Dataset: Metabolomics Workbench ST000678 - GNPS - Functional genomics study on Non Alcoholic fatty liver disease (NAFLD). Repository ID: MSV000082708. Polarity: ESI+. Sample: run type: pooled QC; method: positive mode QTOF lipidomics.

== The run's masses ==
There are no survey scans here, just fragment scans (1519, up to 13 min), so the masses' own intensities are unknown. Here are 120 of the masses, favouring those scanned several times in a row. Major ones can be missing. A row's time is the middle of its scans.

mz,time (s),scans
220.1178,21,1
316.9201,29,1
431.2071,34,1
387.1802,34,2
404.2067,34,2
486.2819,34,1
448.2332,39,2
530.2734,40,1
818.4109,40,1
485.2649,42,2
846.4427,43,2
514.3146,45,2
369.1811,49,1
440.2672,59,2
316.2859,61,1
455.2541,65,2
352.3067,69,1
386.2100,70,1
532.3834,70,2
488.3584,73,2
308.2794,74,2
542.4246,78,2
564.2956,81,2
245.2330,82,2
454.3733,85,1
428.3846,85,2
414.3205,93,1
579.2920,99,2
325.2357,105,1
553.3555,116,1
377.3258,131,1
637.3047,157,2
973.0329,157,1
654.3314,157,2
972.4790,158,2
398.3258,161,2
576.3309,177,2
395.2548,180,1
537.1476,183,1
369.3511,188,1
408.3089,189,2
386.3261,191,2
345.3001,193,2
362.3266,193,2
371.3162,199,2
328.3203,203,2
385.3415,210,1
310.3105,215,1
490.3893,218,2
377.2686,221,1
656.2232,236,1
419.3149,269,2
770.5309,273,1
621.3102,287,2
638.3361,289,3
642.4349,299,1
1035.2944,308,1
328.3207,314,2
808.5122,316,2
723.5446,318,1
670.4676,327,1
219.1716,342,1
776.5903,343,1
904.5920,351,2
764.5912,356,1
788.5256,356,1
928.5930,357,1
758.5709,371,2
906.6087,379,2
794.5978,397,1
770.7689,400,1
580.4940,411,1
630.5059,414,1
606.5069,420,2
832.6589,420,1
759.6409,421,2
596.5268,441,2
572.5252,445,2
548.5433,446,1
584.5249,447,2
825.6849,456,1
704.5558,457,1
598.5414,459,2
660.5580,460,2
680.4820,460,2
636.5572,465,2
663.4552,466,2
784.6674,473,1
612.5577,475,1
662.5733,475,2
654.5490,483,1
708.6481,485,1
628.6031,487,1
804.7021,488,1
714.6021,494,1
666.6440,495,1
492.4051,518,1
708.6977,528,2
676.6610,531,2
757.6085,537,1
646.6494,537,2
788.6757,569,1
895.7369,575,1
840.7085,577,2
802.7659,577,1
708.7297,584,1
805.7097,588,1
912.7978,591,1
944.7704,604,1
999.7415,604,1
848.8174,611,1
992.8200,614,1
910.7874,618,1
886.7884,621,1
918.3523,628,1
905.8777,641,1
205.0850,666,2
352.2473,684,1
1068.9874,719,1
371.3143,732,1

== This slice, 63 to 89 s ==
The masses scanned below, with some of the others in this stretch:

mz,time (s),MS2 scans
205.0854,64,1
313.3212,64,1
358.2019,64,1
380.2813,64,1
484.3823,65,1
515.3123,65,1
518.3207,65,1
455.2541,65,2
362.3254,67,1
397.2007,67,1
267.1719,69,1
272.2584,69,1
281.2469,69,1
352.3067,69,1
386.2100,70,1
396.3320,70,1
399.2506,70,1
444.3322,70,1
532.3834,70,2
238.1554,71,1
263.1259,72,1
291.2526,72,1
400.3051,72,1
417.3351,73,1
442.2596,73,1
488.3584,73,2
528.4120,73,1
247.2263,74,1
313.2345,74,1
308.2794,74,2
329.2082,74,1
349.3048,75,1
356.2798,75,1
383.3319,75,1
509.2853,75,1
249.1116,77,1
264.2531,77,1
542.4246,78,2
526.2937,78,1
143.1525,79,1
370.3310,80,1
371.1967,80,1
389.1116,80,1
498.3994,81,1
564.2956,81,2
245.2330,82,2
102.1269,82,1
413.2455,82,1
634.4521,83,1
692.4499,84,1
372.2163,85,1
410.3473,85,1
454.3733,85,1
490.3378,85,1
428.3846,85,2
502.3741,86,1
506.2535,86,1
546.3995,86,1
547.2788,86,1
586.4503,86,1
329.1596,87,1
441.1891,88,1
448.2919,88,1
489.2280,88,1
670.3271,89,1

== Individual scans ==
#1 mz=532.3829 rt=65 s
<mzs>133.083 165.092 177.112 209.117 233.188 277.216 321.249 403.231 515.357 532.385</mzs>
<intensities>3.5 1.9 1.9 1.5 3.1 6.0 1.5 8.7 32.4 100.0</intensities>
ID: [M+NH4]+ of C28H50O8, probably CC(C)(C)CC(C)(C)c1ccc(OCCOCCOCCOCCOCCOCCOCCO)cc1. Likely class: Benzene and substituted derivatives.
Peaks: 165.092 C10H13O2+; 209.117 C12H17O3+; 277.216 C18H29O2+; 403.231 C20H35O8+; 515.357 C28H51O8+ loss of NH3; 532.385 C28H54NO8+ (precursor)
Ranked candidates for C28H50O8 [M+NH4]+: CC(C)(C)CC(C)(C)c1ccc(OCCOCCOCCOCCOCCOCCOCCO)cc1, p=0.72; CCCCCC(C)(C)c1ccc(OCCOCCOCCOCCOCCOCCOCCO)cc1, p=0.03; something else, p=0.25

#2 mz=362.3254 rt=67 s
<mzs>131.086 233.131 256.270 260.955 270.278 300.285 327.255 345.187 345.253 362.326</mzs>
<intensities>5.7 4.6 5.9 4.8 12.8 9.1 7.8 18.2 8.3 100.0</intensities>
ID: Best ion formula, uncertain: C20H44NO4+. This scan alone may not settle the call.

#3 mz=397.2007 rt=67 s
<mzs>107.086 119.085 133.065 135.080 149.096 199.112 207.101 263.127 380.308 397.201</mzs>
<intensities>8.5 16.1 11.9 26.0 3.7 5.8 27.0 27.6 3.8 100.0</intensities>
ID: Best ion formula, uncertain: C24H29O5+.
Peaks: 107.086 C8H11+; 119.085 C9H11+; 133.065 C9H9O+; 135.080 C9H11O+; 149.096 C10H13O+; 199.112 C14H15O+; 207.101 C12H15O3+; 263.127 C15H19O4+; 397.201 C24H29O5+ (precursor)
Ranked candidates for C24H30O6 [M+H-H2O]+: Dimethyldibenzylidene sorbitol, Cc1ccc(C2OC3COC(c4ccc(C)c(C)c4)OC3C(C(O)CO)O2)cc1C, p=0.10; Cc1cc(C)cc(C2OC3COC(c4cc(C)cc(C)c4)OC3C(C(O)CO)O2)c1, p=0.03; something else, p=0.87

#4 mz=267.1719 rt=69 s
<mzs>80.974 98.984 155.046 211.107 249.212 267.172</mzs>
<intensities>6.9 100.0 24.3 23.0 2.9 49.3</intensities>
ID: Best structure, with high confidence: Tributyl phosphate, CCCCOP(=O)(OCCCC)OCCCC (C12H27O4P, [M+H]+). Likely class: Organic phosphoric acids and derivatives.
Peaks: 80.974 H2O3P+; 98.984 H4O4P+; 155.046 C4H12O4P+; 267.172 C12H28O4P+ (precursor)
Ranked candidates for C12H27O4P [M+H]+: Tributyl phosphate, CCCCOP(=O)(OCCCC)OCCCC, p=0.92; something else, p=0.08

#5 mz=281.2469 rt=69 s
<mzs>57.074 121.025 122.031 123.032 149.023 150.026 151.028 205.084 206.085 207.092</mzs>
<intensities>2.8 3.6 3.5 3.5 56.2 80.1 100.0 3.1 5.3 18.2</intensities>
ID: Best ion formula, uncertain: C18H33O2+. Another ion of the same compound would help confirm this. Much of the strong signal is not assigned to this ion.

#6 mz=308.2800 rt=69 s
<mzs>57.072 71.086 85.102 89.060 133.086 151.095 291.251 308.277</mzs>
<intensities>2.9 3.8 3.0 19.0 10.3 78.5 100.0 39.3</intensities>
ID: Best ion formula, uncertain: C16H38NO4+.
Peaks: 151.095 C6H15O4+; 291.251 C16H35O4+ loss of NH3; 308.277 C16H38NO4+ (precursor)
Ranked candidates for C16H34O4 [M+NH4]+: 2-[2-(2-decoxyethoxy)ethoxy]ethanol, CCCCCCCCCCOCCOCCOCCO, p=0.20; 2-[2-[2-(3-methylnonoxy)ethoxy]ethoxy]ethanol, CCCCCCC(C)CCOCCOCCOCCO, p=0.04; 2-[2-[2-(8-methylnonoxy)ethoxy]ethoxy]ethanol, CC(C)CCCCCCCOCCOCCOCCO, p=0.04; 2-[2-[2-(2-methylnonoxy)ethoxy]ethoxy]ethanol, CCCCCCCC(C)COCCOCCOCCO, p=0.03; something else, p=0.69

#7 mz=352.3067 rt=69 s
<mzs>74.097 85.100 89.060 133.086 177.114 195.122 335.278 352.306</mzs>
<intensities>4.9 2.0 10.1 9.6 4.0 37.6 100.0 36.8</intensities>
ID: Ion C18H42NO5+, likely [M+NH4]+ of C18H38O5; structure open. Likely class: Organooxygen compounds.
Peaks: 195.122 C8H19O5+; 335.278 C18H39O5+ loss of NH3; 352.306 C18H42NO5+ (precursor)
Ranked candidates for C18H38O5 [M+NH4]+: 2-[2-[2-(2-decoxyethoxy)ethoxy]ethoxy]ethanol, CCCCCCCCCCOCCOCCOCCOCCO, p=0.49; 2-[2-[2-[2-(8-methylnonoxy)ethoxy]ethoxy]ethoxy]ethanol, CC(C)CCCCCCCOCCOCCOCCOCCO, p=0.04; something else, p=0.47

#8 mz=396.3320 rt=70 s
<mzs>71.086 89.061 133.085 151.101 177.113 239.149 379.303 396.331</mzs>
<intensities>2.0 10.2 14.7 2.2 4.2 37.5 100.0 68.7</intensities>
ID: [M+NH4]+ of C20H42O6; a weak lead is 2-[2-[2-[2-(2-decoxyethoxy)ethoxy]ethoxy]ethoxy]ethanol, CCCCCCCCCCOCCOCCOCCOCCOCCO or something close to it. Likely class: Organooxygen compounds.
Peaks: 89.061 C4H9O2+; 133.085 C6H13O3+; 177.113 C8H17O4+; 239.149 C10H23O6+; 379.303 C20H43O6+ loss of NH3; 396.331 C20H46NO6+ (precursor)
Ranked candidates for C20H42O6 [M+NH4]+: 2-[2-[2-[2-(2-decoxyethoxy)ethoxy]ethoxy]ethoxy]ethanol, CCCCCCCCCCOCCOCCOCCOCCOCCO, p=0.35; CC(C)CCCCCCCOCCOCCOCCOCCOCCO, p=0.11; CCCCCCC(C)CCOCCOCCOCCOCCOCCO, p=0.05; CCCCC(C)CCCCOCCOCCOCCOCCOCCO, p=0.05; CCCCCCCC(C)COCCOCCOCCOCCOCCO, p=0.05; something else, p=0.39

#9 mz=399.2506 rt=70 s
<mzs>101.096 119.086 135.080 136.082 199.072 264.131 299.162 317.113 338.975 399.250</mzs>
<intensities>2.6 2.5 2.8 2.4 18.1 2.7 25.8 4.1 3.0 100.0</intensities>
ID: Tentatively Tri(butoxyethyl)phosphate, CCCCOCCOP(=O)(OCCOCCCC)OCCOCCCC (C18H39O7P, [M+H]+). Likely class: Organic phosphoric acids and derivatives.
Peaks: 101.096 C6H13O+; 119.086 C9H11+; 135.080 C9H11O+; 199.072 C6H16O5P+; 299.162 C12H28O6P+; 399.250 C18H40O7P+ (precursor)
Ranked candidates for C18H39O7P [M+H]+: Tri(butoxyethyl)phosphate, CCCCOCCOP(=O)(OCCOCCCC)OCCOCCCC, p=0.65; tris[1-(2-methylpropoxy)ethyl] phosphate, CC(C)COC(C)OP(=O)(OC(C)OCC(C)C)OC(C)OCC(C)C, p=0.10; something else, p=0.25

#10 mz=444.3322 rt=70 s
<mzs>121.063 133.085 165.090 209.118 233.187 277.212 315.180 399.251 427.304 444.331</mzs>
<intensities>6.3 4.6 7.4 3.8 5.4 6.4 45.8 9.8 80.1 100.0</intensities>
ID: [M+NH4]+ of C24H42O6, probably CC(C)(C)CC(C)(C)c1ccc(OCCOCCOCCOCCOCCO)cc1. Likely class: Benzene and substituted derivatives.
Peaks: 165.090 C10H13O2+; 209.118 C12H17O3+; 315.180 C16H27O6+; 427.304 C24H43O6+ loss of NH3; 444.331 C24H46NO6+ (precursor)
Ranked candidates for C24H42O6 [M+NH4]+: CC(C)(C)CC(C)(C)c1ccc(OCCOCCOCCOCCOCCO)cc1, p=0.77; something else, p=0.23

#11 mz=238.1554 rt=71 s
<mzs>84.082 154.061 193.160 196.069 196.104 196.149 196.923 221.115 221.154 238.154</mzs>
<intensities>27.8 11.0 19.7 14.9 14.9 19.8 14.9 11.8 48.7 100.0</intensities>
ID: Fragments with one fitting formula: 84.082 C5H10N+. Often a marker: 84.082 (lysine or pipecolate immonium); isomers are possible.

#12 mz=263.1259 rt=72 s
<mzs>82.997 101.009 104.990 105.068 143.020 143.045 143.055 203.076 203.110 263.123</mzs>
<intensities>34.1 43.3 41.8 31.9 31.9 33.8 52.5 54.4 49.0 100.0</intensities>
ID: Unknown.

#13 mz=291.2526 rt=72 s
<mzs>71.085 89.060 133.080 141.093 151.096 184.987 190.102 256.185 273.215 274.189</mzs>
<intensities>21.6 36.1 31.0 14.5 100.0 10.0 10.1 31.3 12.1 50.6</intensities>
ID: Fragments with one fitting formula: 89.060 C4H9O2+, 71.085 C5H11+. Often a marker: 89.060 (polyethylene glycol unit); isomers are possible.

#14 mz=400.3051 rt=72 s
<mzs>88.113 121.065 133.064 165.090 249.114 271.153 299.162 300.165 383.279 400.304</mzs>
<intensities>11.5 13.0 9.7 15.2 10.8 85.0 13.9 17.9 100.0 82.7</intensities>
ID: Tentatively Triton X-45(n=4), CC(C)(C)CC(C)(C)c1ccc(OCCOCCOCCOCCO)cc1 (C22H38O5, [M+NH4]+). Likely class: Benzene and substituted derivatives.
Peaks: 121.065 C8H9O+; 133.064 C9H9O+; 165.090 C10H13O2+; 271.153 C14H23O5+; 383.279 C22H39O5+ loss of NH3; 400.304 C22H42NO5+ (precursor)
Ranked candidates for C22H38O5 [M+NH4]+: Triton X-45(n=4), CC(C)(C)CC(C)(C)c1ccc(OCCOCCOCCOCCO)cc1, p=0.66; CCCCCC(C)(C)c1ccc(OCCOCCOCCOCCO)cc1, p=0.03; something else, p=0.31

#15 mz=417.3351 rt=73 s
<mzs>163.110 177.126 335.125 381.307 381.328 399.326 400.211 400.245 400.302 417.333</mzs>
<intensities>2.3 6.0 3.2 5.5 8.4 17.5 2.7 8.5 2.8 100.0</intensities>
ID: Best ion formula, uncertain: C27H45O3+.

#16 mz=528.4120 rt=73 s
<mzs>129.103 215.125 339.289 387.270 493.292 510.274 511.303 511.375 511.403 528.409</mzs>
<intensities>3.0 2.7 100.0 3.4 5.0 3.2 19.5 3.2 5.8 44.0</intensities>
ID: Best ion formula, uncertain: C26H58NO9+. This scan alone may not settle the call. Much of the strong signal is not assigned to this ion.

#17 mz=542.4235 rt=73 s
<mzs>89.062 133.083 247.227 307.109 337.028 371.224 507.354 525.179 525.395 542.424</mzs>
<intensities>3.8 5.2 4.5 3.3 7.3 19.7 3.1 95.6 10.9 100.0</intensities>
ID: Best ion formula, uncertain: C27H60NO9+.

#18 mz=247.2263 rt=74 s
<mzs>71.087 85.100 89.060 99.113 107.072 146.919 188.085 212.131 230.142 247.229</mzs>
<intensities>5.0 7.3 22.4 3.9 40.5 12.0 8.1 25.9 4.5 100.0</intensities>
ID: Best ion formula, uncertain: C14H31O3+.

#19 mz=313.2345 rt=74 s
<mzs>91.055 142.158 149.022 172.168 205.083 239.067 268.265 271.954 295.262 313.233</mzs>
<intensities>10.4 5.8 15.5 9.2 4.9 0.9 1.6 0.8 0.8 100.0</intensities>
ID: Best ion formula, uncertain: C16H34NaO4+. Another ion of the same compound would help confirm this.

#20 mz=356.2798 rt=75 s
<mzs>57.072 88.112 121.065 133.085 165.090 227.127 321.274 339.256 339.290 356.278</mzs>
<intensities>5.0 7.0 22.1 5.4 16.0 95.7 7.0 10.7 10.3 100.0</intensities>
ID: [M+NH4]+ of C20H34O4, probably CC(C)(C)CC(C)(C)c1ccc(OCCOCCOCCO)cc1.
Peaks: 121.065 C8H9O+; 165.090 C10H13O2+; 227.127 C12H19O4+; 356.278 C20H38NO4+ (precursor)
Ranked candidates for C20H34O4 [M+NH4]+: CC(C)(C)CC(C)(C)c1ccc(OCCOCCOCCO)cc1, p=0.73; something else, p=0.27

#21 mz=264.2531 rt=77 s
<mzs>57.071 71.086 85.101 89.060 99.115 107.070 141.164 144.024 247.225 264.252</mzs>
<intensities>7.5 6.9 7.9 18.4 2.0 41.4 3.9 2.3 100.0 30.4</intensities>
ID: Ion C14H34NO3+, likely [M+NH4]+ of C14H30O3; structure open.
Peaks: 71.086 C5H11+; 85.101 C6H13+; 107.070 C4H11O3+; 247.225 C14H31O3+ loss of NH3; 264.252 C14H34NO3+ (precursor)
Ranked candidates for C14H30O3 [M+NH4]+: 2-(2-decoxyethoxy)ethanol, CCCCCCCCCCOCCOCCO, p=0.42; 2-[2-(8-methylnonoxy)ethoxy]ethanol, CC(C)CCCCCCCOCCOCCO, p=0.05; 2-[2-(3-methylnonoxy)ethoxy]ethanol, CCCCCCC(C)CCOCCOCCO, p=0.04; 2-[2-(7-methylnonoxy)ethoxy]ethanol, CCC(C)CCCCCCOCCOCCO, p=0.03; something else, p=0.46

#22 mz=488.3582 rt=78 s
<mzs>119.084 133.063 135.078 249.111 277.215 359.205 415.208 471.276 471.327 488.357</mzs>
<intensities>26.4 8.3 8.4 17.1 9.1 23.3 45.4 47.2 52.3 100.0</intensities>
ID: Ion formula C26H50NO7+; adduct and structure open. This scan alone may not settle the call.

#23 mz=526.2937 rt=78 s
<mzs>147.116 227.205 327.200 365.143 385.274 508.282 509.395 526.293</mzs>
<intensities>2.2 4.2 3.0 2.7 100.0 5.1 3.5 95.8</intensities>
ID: LPE 22:6, C27H44NO7P, [M+H]+; lysophosphatidylethanolamine by its class-specific fragments.
Peaks: 385.274 C25H37O3+; 508.282 C27H43NO6P+ loss of H2O; 526.293 C27H45NO7P+ (precursor)

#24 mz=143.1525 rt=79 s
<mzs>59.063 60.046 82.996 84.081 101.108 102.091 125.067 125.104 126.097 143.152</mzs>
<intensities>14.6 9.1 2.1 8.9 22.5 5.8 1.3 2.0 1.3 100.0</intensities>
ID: Fragments with one fitting formula: 101.108 C5H13N2+, 84.081 C5H10N+. Often a marker: 84.081 (lysine or pipecolate immonium); isomers are possible.

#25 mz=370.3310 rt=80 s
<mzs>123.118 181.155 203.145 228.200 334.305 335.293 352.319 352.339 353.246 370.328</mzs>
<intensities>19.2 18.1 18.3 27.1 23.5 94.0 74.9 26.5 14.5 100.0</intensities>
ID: Losses from the precursor: H2O to 352.319, H2O + NH3 to 335.293. Tentative formulas, best first: C22H44NO3+, score 0.83. The first would be C22H43NO3 as [M+H]+. Under C22H44NO3+: assigned product ions: 352.319 C22H42NO2+, 335.293 C22H39O2+.

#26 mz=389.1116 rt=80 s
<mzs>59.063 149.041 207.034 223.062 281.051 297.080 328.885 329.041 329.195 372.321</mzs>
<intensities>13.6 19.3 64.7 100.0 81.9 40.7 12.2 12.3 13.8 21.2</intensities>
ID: Likely siloxane background ion.

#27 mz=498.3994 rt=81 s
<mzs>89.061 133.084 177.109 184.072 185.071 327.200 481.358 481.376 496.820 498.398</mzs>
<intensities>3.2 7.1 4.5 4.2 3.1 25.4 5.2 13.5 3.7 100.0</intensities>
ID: [M+NH4]+ of C25H52O8; a weak lead is CCCCCCCCCCCOCCOCCOCCOCCOCCOCCOCCO or something close to it. Likely class: Organooxygen compounds. This scan alone may not settle the call.
Peaks: 327.200 C14H31O8+; 481.376 C25H53O8+ loss of NH3; 498.398 C25H56NO8+ (precursor)

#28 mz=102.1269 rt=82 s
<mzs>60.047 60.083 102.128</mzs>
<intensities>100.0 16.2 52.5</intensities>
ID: Best ion formula, uncertain: C6H16N+.

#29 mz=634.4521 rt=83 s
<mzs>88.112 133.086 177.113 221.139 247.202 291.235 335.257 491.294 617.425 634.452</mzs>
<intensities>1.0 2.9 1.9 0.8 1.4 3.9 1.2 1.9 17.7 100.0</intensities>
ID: Tentatively Nonoxynol-9, CCCCCCCCCc1ccc(OCCOCCOCCOCCOCCOCCOCCOCCOCCO)cc1 (C33H60O10, [M+NH4]+). Likely class: Phenol ethers.
Peaks: 133.086 C6H13O3+; 177.113 C8H17O4+; 221.139 C10H21O5+; 335.257 C21H35O3+; 617.425 C33H61O10+ loss of NH3; 634.452 C33H64NO10+ (precursor)
Ranked candidates for C33H60O10 [M+NH4]+: Nonoxynol-9, CCCCCCCCCc1ccc(OCCOCCOCCOCCOCCOCCOCCOCCOCCO)cc1, p=0.55; CCC(C)CCC(CC)c1ccc(OCCOCCOCCOCCOCCOCCOCCOCCOCCO)cc1, p=0.07; CCC(C)CC(C)(CC)c1ccc(OCCOCCOCCOCCOCCOCCOCCOCCOCCO)cc1, p=0.06; CCCCCCC(C)(C)c1ccc(OCCOCCOCCOCCOCCOCCOCCOCCOCCO)cc1, p=0.04; something else, p=0.28

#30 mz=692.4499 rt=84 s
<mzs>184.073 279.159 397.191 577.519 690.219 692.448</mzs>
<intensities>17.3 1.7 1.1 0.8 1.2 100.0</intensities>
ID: Best ion formula, uncertain: C35H67NO10P+.
Peaks: 184.073 C5H15NO4P+; 279.159 C16H23O4+; 692.448 C35H67NO10P+ (precursor)

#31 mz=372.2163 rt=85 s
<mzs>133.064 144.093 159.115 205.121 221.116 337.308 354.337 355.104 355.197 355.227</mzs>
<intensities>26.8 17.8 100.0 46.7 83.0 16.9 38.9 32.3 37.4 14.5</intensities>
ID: Best ion formula, uncertain: C22H30NO4+. This scan alone may not settle the call.

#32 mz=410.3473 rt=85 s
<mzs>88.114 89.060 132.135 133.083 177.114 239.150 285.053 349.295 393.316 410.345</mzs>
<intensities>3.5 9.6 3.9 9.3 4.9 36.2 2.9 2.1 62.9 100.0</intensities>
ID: Ion formula C21H48NO6+; adduct and structure open. This scan alone may not settle the call.

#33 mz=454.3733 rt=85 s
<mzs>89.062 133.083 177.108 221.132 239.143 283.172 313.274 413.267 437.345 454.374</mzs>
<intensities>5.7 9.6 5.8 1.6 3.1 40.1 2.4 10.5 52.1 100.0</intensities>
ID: Best ion formula, uncertain: C23H52NO7+. This scan alone may not settle the call.

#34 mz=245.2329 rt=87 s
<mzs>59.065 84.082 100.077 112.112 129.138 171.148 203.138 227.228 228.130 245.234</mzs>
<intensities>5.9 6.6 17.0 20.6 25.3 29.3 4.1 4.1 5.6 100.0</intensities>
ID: Ion C12H29N4O+, likely [M+H]+ of C12H28N4O; structure open.
Peaks: 84.082 C5H10N+; 100.077 C5H10NO+; 112.112 C7H14N+; 129.138 C7H17N2+; 171.148 C9H19N2O+ loss of C3H10N2; 245.234 C12H29N4O+ (precursor)

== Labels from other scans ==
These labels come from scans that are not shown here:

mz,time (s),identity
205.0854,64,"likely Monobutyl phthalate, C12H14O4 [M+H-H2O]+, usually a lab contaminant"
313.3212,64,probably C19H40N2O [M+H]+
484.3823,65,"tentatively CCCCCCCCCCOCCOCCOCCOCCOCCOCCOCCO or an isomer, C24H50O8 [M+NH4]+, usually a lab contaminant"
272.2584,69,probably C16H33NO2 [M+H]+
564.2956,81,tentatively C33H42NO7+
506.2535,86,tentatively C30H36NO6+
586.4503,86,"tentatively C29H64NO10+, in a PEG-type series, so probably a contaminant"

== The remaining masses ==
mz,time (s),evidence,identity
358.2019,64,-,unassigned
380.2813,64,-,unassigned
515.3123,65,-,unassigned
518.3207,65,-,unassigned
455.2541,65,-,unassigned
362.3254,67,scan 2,tentatively C20H44NO4+
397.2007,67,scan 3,tentatively C24H29O5+
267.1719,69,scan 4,"Tributyl phosphate, C12H27O4P [M+H]+, usually a lab contaminant"
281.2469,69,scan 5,tentatively C18H33O2+ (the spectrum may be mixed)
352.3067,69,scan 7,probably C18H38O5 [M+NH4]+
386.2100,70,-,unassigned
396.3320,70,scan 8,"tentatively 2-[2-[2-[2-(2-decoxyethoxy)ethoxy]ethoxy]ethoxy]ethanol or an isomer, C20H42O6 [M+NH4]+, usually a lab contaminant"
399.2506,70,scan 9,"tentatively Tri(butoxyethyl)phosphate, C18H39O7P [M+H]+, usually a lab contaminant"
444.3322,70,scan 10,"likely CC(C)(C)CC(C)(C)c1ccc(OCCOCCOCCOCCOCCO)cc1, C24H42O6 [M+NH4]+, usually a lab contaminant"
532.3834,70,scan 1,"likely CC(C)(C)CC(C)(C)c1ccc(OCCOCCOCCOCCOCCOCCOCCO)cc1, C28H50O8 [M+NH4]+, usually a lab contaminant"
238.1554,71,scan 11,unassigned
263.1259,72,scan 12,unassigned
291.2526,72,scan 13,unassigned
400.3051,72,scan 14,"tentatively Triton X-45(n=4), C22H38O5 [M+NH4]+, usually a lab contaminant"
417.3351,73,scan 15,tentatively C27H45O3+
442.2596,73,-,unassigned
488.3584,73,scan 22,"probably C26H50NO7+, in a PEG-type series, so probably a contaminant"
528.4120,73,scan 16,tentatively C26H58NO9+ (the spectrum may be mixed)
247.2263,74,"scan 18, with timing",probably [M+H]+ of the molecule that gives 264.2531 (C14H30O3)
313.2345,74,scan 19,tentatively C16H34NaO4+
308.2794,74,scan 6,tentatively C16H38NO4+
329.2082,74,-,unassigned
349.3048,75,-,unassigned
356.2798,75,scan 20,"likely CC(C)(C)CC(C)(C)c1ccc(OCCOCCOCCO)cc1, C20H34O4 [M+NH4]+, usually a lab contaminant"
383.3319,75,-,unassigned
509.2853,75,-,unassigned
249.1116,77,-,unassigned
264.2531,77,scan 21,probably C14H30O3 [M+NH4]+
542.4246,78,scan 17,"tentatively C27H60NO9+, in a PEG-type series, so probably a contaminant"
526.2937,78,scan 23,"LPE 22:6, C27H44NO7P [M+H]+"
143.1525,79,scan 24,unassigned
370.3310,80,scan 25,unassigned
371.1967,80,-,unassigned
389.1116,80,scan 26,probably a siloxane background ion
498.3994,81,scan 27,"tentatively CCCCCCCCCCCOCCOCCOCCOCCOCCOCCOCCO or an isomer, C25H52O8 [M+NH4]+, usually a lab contaminant"
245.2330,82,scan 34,probably C12H28N4O [M+H]+
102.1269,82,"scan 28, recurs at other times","tentatively C6H16N+ (perhaps background, or a peak's tail)"
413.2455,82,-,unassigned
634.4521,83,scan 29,"tentatively Nonoxynol-9, C33H60O10 [M+NH4]+, usually a lab contaminant"
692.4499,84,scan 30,tentatively C35H67NO10P+
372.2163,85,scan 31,tentatively C22H30NO4+
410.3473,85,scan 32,"probably C21H48NO6+, in a PEG-type series, so probably a contaminant"
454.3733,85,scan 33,"tentatively C23H52NO7+, in a PEG-type series, so probably a contaminant"
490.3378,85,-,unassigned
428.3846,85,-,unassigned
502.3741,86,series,"likely an ethoxylated polymer, in a series with steps of C2H4O"
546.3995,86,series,"likely an ethoxylated polymer, in a series with steps of C2H4O"
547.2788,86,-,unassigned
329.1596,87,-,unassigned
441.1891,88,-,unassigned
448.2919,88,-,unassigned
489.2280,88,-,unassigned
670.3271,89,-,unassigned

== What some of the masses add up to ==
- At 77 s, 2 masses probably come from one molecule, C14H30O3: 264.2531 [M+NH4]+ and 247.2263 [M+H]+.